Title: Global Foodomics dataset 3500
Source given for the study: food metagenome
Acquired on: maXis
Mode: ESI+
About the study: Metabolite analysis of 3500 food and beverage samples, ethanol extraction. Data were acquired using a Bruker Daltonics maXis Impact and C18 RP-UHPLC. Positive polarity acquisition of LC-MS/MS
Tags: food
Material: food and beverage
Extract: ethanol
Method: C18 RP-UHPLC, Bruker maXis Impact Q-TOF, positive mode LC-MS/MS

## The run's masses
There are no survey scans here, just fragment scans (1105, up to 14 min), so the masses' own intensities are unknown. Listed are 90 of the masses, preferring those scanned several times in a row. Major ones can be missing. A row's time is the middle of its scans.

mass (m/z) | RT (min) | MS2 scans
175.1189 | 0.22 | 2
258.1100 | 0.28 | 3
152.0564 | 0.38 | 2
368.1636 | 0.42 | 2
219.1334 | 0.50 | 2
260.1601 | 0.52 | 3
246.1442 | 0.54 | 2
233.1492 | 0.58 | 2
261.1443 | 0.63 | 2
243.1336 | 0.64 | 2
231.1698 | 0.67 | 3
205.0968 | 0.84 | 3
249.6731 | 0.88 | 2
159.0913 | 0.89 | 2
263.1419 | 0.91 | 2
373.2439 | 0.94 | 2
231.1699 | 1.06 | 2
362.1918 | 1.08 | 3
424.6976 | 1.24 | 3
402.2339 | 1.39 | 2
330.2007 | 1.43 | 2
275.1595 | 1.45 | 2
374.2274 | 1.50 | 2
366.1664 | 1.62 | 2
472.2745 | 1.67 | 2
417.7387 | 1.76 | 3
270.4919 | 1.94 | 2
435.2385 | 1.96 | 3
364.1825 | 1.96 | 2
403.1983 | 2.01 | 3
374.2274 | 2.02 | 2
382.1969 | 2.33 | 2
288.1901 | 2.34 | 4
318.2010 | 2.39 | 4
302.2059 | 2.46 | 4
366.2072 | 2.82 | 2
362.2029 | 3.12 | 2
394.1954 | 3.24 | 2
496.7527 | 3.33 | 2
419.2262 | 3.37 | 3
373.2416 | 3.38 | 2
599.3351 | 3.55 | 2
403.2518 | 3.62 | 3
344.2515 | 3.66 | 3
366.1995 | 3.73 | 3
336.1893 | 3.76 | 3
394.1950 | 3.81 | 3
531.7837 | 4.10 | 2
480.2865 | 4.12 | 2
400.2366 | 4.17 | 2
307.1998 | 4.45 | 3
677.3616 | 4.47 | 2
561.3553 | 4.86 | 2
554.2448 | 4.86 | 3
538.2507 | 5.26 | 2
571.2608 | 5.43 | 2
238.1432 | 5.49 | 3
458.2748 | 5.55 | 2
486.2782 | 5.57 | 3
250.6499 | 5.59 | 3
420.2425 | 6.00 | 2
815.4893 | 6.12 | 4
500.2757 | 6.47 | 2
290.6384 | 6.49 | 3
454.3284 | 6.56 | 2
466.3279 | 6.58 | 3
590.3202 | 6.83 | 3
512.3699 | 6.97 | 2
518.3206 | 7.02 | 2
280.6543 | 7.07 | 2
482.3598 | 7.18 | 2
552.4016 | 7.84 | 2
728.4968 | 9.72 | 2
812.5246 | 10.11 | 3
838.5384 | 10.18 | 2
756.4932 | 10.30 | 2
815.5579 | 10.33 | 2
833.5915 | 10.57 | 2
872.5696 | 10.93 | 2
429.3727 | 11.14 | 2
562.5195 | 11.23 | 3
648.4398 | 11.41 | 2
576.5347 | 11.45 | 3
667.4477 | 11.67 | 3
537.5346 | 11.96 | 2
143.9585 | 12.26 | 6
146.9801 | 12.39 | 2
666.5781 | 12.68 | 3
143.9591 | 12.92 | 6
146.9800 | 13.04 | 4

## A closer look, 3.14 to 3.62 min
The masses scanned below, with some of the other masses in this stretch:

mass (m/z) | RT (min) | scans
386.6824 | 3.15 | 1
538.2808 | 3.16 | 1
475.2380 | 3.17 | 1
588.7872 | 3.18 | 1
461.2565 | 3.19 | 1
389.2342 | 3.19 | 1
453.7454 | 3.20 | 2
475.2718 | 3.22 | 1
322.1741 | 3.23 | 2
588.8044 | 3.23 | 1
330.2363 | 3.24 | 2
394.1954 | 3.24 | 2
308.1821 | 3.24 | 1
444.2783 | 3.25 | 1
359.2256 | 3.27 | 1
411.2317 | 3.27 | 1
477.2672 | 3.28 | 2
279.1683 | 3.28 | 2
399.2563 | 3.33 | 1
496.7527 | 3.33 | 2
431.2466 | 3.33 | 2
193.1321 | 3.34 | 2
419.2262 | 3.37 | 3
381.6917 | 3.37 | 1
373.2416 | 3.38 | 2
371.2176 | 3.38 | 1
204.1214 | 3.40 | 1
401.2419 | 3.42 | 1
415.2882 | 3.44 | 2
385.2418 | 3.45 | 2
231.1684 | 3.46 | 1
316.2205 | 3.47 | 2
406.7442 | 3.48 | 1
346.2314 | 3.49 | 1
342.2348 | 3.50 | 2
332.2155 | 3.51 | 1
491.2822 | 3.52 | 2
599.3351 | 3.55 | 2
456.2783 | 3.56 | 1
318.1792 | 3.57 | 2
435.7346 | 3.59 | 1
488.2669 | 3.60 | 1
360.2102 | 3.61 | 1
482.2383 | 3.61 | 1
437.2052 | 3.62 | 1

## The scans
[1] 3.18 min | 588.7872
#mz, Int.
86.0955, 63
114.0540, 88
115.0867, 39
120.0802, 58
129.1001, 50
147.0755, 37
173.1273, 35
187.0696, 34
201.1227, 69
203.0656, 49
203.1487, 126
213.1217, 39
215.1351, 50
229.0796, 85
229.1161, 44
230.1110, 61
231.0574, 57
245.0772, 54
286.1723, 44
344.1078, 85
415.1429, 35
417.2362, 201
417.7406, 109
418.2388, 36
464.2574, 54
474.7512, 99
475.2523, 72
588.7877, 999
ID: Fragments with one fitting formula: 147.0755 C5H11N2O3+, 115.0867 C5H11N2O+, 114.0540 C5H8NO2+, 86.0955 C5H12N+. Often a marker: 86.0955 (leucine or isoleucine immonium); isomers are possible.

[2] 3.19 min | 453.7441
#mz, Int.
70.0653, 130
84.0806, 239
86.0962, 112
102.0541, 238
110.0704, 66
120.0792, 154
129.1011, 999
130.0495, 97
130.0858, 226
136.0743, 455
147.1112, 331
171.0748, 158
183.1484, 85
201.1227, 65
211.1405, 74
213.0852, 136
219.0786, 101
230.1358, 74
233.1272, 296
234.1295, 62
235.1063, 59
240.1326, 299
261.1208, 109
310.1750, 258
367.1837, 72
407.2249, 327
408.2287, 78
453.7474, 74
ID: Fragments with one fitting formula: 130.0858 C6H12NO2+, 130.0495 C5H8NO3+, 110.0704 C5H8N3+, 102.0541 C4H8NO2+, 86.0962 C5H12N+, 84.0806 C5H10N+, 70.0653 C4H8N+. Often a marker: 84.0806 (lysine or pipecolate immonium); isomers are possible.

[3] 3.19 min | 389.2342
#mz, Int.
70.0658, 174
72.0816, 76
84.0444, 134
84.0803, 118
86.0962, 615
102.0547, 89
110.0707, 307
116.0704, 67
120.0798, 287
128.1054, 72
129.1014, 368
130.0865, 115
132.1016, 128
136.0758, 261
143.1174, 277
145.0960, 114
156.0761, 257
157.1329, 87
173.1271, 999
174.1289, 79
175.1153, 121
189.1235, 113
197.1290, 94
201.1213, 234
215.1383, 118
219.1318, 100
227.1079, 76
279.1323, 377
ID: Fragments with one fitting formula: 156.0761 C6H10N3O2+, 145.0960 C6H13N2O2+, 143.1174 C7H15N2O+, 136.0758 C8H10NO+, 132.1016 C6H14NO2+, 130.0865 C6H12NO2+, 116.0704 C5H10NO2+, 110.0707 C5H8N3+, 102.0547 C4H8NO2+, 86.0962 C5H12N+, 84.0803 C5H10N+, 84.0444 C4H6NO+. Often a marker: 136.0758 (tyrosine immonium), 110.0707 (histidine immonium), 86.0962 (leucine or isoleucine immonium); isomers are possible.

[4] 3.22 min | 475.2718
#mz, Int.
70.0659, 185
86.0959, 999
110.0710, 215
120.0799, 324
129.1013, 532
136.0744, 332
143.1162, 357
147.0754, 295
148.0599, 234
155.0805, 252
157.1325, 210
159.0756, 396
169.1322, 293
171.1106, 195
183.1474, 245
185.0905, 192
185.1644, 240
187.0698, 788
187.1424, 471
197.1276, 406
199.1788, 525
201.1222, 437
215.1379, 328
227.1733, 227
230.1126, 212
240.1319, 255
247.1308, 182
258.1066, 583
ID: Fragments with one fitting formula: 159.0756 C6H11N2O3+, 147.0754 C5H11N2O3+, 86.0959 C5H12N+. Often a marker: 86.0959 (leucine or isoleucine immonium); isomers are possible.

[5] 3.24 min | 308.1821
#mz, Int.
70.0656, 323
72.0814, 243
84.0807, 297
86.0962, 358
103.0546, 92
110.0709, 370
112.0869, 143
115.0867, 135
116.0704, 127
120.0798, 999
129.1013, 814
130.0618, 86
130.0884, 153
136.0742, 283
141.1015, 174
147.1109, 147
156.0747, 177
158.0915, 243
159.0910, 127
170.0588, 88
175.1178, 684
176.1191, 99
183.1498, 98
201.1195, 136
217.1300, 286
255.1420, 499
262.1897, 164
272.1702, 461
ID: Fragments with one fitting formula: 159.0910 C10H11N2+, 158.0915 C6H12N3O2+, 116.0704 C5H10NO2+, 115.0867 C5H11N2O+, 103.0546 C8H7+, 86.0962 C5H12N+, 84.0807 C5H10N+, 72.0814 C4H10N+, 70.0656 C4H8N+. Often a marker: 86.0962 (leucine or isoleucine immonium), 84.0807 (lysine or pipecolate immonium), 70.0656 (proline immonium); isomers are possible.

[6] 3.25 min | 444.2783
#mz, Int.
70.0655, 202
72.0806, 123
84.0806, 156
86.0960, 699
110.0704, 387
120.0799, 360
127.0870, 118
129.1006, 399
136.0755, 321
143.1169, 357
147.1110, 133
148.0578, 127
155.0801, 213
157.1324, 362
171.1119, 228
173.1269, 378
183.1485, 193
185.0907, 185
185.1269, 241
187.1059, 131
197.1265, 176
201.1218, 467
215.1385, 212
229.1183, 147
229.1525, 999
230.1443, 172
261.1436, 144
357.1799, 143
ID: Fragments with one fitting formula: 136.0755 C8H10NO+, 127.0870 C6H11N2O+, 110.0704 C5H8N3+, 86.0960 C5H12N+, 84.0806 C5H10N+, 72.0806 C4H10N+, 70.0655 C4H8N+. Often a marker: 136.0755 (tyrosine immonium), 110.0704 (histidine immonium), 86.0960 (leucine or isoleucine immonium); isomers are possible.

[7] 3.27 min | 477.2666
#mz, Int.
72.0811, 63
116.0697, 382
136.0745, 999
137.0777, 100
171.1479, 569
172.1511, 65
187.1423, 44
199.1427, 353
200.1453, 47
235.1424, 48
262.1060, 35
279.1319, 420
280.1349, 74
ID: C24H37N4O6+; most likely C24H36N4O6 as [M+H]+. No structure assigned.
Chance of each structure for C24H36N4O6 [M+H]+: 22% CC(C)C(N)C(=O)NC(C(=O)NC(Cc1ccc(O)cc1)C(=O)N1CCCC1C(=O)O)C(C)C (in silico) | 78% other
Assigned peaks: 72.0811 C4H10N+ | 116.0697 C5H10NO2+ | 136.0745 C8H10NO+ | 171.1479 C9H19N2O+ | 199.1427 C10H19N2O2+ | 235.1424 C13H19N2O2+ | 279.1319 C14H19N2O4+

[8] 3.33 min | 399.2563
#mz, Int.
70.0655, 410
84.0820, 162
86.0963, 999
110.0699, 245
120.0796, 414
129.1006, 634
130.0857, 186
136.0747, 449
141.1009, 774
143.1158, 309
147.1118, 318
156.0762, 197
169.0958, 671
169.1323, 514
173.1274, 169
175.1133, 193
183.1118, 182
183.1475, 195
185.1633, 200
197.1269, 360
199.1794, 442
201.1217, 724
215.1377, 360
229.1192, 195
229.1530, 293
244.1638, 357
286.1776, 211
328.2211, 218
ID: Fragments with one fitting formula: 156.0762 C6H10N3O2+, 147.1118 C6H15N2O2+, 86.0963 C5H12N+, 70.0655 C4H8N+. Often a marker: 86.0963 (leucine or isoleucine immonium), 70.0655 (proline immonium); isomers are possible.

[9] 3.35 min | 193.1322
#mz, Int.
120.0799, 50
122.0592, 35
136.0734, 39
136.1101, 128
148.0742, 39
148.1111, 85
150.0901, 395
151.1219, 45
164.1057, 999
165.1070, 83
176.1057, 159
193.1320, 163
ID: C11H17N2O+; most likely C11H16N2O as [M+H]+. No structure assigned.
Assigned peaks: 148.1111 C10H14N+ loss of CH3NO | 150.0901 C9H12NO+ loss of C2H5N | 151.1219 C9H15N2+ loss of C2H2O | 164.1057 C10H14NO+ loss of CH3N | 176.1057 C11H14NO+ loss of NH3 | 193.1320 C11H17N2O+ precursor

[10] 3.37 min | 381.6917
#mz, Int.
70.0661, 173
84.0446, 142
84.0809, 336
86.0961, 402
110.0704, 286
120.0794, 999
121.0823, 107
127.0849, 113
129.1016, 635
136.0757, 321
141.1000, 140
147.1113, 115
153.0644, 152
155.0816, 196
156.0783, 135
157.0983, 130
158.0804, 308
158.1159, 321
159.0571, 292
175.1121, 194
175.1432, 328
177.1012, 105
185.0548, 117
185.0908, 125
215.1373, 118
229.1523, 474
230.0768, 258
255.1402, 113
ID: Fragments with one fitting formula: 136.0757 C8H10NO+, 110.0704 C5H8N3+, 86.0961 C5H12N+, 84.0809 C5H10N+, 84.0446 C4H6NO+. Often a marker: 136.0757 (tyrosine immonium), 110.0704 (histidine immonium), 86.0961 (leucine or isoleucine immonium); isomers are possible.

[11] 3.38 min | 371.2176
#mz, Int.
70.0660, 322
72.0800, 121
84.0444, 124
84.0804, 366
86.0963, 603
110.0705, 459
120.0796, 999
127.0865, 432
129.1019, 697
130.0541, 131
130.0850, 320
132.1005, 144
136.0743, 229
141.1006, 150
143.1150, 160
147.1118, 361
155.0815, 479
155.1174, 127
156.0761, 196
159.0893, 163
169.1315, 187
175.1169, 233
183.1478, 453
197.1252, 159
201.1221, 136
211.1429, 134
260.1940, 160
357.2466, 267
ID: Fragments with one fitting formula: 156.0761 C6H10N3O2+, 155.1174 C8H15N2O+, 147.1118 C6H15N2O2+, 127.0865 C6H11N2O+, 110.0705 C5H8N3+, 86.0963 C5H12N+, 84.0804 C5H10N+, 84.0444 C4H6NO+, 72.0800 C4H10N+. Often a marker: 110.0705 (histidine immonium), 86.0963 (leucine or isoleucine immonium), 84.0804 (lysine or pipecolate immonium); isomers are possible.

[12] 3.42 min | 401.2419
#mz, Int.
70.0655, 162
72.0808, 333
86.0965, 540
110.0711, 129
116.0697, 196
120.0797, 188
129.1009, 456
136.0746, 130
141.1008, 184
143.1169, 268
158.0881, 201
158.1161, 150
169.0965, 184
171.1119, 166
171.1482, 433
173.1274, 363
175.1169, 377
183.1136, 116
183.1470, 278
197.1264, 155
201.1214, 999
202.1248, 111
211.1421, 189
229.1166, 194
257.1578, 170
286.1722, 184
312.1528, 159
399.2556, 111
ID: Fragments with one fitting formula: 116.0697 C5H10NO2+, 86.0965 C5H12N+, 72.0808 C4H10N+, 70.0655 C4H8N+. Often a marker: 86.0965 (leucine or isoleucine immonium), 70.0655 (proline immonium); isomers are possible.

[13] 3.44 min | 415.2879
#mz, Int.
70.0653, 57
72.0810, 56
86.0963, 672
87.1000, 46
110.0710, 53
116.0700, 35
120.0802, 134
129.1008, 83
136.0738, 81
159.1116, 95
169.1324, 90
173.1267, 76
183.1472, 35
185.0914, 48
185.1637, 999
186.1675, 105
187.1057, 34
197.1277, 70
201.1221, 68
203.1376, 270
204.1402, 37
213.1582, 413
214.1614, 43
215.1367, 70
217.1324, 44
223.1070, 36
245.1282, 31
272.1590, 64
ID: C20H39N4O5+; most likely C20H38N4O5 as [M+H]+. No structure assigned.
Assigned peaks: 70.0653 C4H8N+ | 72.0810 C4H10N+ | 86.0963 C5H12N+ | 110.0710 C5H8N3+ | 159.1116 C7H15N2O2+ | 169.1324 C9H17N2O+ | 185.0914 C8H13N2O3+ | 185.1637 C10H21N2O+ | 197.1277 C10H17N2O2+ | 201.1221 C9H17N2O3+ | 203.1376 C9H19N2O3+ | 213.1582 C11H21N2O2+ | 217.1324 C13H17N2O+ | 272.1590 C12H22N3O4+

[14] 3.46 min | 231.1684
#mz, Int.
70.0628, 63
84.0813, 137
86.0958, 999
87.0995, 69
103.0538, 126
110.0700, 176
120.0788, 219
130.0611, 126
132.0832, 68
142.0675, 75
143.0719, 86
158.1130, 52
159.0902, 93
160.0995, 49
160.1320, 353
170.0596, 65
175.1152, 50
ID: Fragments with one fitting formula: 86.0958 C5H12N+. Often a marker: 86.0958 (leucine or isoleucine immonium); isomers are possible.

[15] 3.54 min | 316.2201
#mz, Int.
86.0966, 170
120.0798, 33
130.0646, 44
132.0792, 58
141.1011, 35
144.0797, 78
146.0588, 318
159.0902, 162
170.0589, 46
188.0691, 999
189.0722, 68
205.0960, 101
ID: Tentative composition C15H30N3O4+. Much of the strong signal is not assigned to this ion.

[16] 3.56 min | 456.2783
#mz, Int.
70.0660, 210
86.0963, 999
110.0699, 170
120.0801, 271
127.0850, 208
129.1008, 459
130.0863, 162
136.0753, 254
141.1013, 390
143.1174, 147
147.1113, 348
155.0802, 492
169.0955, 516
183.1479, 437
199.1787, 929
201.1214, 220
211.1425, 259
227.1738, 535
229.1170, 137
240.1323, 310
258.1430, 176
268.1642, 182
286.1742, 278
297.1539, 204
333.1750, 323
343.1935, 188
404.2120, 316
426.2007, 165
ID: C21H38N5O6+; most likely C21H37N5O6 as [M+H]+. No structure assigned. This scan alone may not settle the call.
Assigned peaks: 86.0963 C5H12N+ | 130.0863 C6H12NO2+ | 136.0753 C8H10NO+ | 141.1013 C7H13N2O+ | 143.1174 C7H15N2O+ | 155.0802 C7H11N2O2+ | 169.0955 C6H11N5O+• | 183.1479 C10H19N2O+ | 227.1738 C12H23N2O2+ | 229.1170 C10H17N2O4+ | 258.1430 C11H20N3O4+ | 268.1642 C13H22N3O3+ | 286.1742 C13H24N3O4+ | 297.1539 C13H21N4O4+ | 333.1750 C13H25N4O6+

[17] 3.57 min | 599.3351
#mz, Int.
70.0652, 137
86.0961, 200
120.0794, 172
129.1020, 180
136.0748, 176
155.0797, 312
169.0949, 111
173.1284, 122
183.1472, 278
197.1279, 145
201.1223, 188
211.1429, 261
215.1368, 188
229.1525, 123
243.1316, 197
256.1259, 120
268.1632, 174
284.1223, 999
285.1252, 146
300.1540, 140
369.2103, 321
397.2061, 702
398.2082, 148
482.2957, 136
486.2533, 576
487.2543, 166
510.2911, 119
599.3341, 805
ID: Fragments with one fitting formula: 86.0961 C5H12N+, 70.0652 C4H8N+. Often a marker: 86.0961 (leucine or isoleucine immonium); isomers are possible.

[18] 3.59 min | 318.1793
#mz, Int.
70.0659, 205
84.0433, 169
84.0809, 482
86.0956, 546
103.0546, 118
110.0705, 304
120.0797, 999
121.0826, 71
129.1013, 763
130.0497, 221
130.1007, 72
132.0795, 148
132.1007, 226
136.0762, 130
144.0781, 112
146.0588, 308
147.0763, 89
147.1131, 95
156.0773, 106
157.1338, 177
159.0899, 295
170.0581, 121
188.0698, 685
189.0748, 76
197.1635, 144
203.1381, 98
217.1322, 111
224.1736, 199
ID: [M+H]+ of C17H23N3O3; a weak lead is H-ile-trp-oh, CCC(C)C(N)C(=O)NC(Cc1c[nH]c2ccccc12)C(=O)O or something close to it. Class: Carboxylic acids and derivatives.
Chance of each structure for C17H23N3O3 [M+H]+: 26% H-ile-trp-oh, CCC(C)C(N)C(=O)NC(Cc1c[nH]c2ccccc12)C(=O)O | 12% Leu-Trp, CC(C)CC(N)C(=O)NC(Cc1c[nH]c2ccccc12)C(=O)O | 62% other
Assigned peaks: 70.0659 C4H8N+ | 84.0433 C4H6NO+ | 84.0809 C5H10N+ | 86.0956 C5H12N+ | 103.0546 C8H7+ | 110.0705 C5H8N3+ | 130.0497 C5H8NO3+ | 132.0795 C9H10N+ | 132.1007 C6H14NO2+ | 136.0762 C8H10NO+ | 146.0588 C9H8NO+ | 147.0763 C5H11N2O3+ | 147.1131 C6H15N2O2+ | 157.1338 C8H17N2O+ | 188.0698 C11H10NO2+ | 197.1635 C11H21N2O+ | 203.1381 C9H19N2O3+ | 217.1322 C13H17N2O+

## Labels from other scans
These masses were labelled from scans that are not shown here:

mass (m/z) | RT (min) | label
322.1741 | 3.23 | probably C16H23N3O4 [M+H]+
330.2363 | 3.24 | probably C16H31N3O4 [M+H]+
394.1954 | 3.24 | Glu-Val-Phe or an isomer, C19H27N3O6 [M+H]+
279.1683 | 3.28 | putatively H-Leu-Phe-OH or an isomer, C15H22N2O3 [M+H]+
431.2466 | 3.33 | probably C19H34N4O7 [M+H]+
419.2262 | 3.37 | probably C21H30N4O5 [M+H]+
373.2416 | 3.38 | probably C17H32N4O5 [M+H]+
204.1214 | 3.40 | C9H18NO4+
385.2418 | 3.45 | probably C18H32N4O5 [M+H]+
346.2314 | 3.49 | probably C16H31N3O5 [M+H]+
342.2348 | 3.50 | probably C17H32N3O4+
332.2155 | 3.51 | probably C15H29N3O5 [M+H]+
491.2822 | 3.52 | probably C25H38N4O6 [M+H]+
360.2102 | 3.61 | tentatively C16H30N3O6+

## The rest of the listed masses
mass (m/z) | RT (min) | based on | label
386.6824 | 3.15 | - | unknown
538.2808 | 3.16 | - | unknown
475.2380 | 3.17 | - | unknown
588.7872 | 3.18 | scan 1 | unknown
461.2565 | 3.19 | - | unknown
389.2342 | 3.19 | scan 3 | unknown
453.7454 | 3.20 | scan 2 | unknown
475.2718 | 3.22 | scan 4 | unknown
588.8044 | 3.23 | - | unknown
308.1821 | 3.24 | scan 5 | unknown
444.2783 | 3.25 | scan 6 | unknown
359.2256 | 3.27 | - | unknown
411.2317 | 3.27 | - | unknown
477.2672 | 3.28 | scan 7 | probably C24H36N4O6 [M+H]+
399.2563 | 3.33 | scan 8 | unknown
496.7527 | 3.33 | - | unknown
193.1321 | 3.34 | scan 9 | probably C11H16N2O [M+H]+
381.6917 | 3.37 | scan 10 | unknown
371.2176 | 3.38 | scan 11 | unknown
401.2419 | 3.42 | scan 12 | unknown
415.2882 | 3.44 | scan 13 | probably C20H38N4O5 [M+H]+
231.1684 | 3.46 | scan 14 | unknown
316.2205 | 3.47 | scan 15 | tentatively C15H30N3O4+ (the spectrum may be mixed)
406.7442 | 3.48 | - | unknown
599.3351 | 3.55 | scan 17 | unknown
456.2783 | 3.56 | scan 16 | probably C21H37N5O6 [M+H]+
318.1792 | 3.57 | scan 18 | tentatively H-ile-trp-oh or an isomer, C17H23N3O3 [M+H]+
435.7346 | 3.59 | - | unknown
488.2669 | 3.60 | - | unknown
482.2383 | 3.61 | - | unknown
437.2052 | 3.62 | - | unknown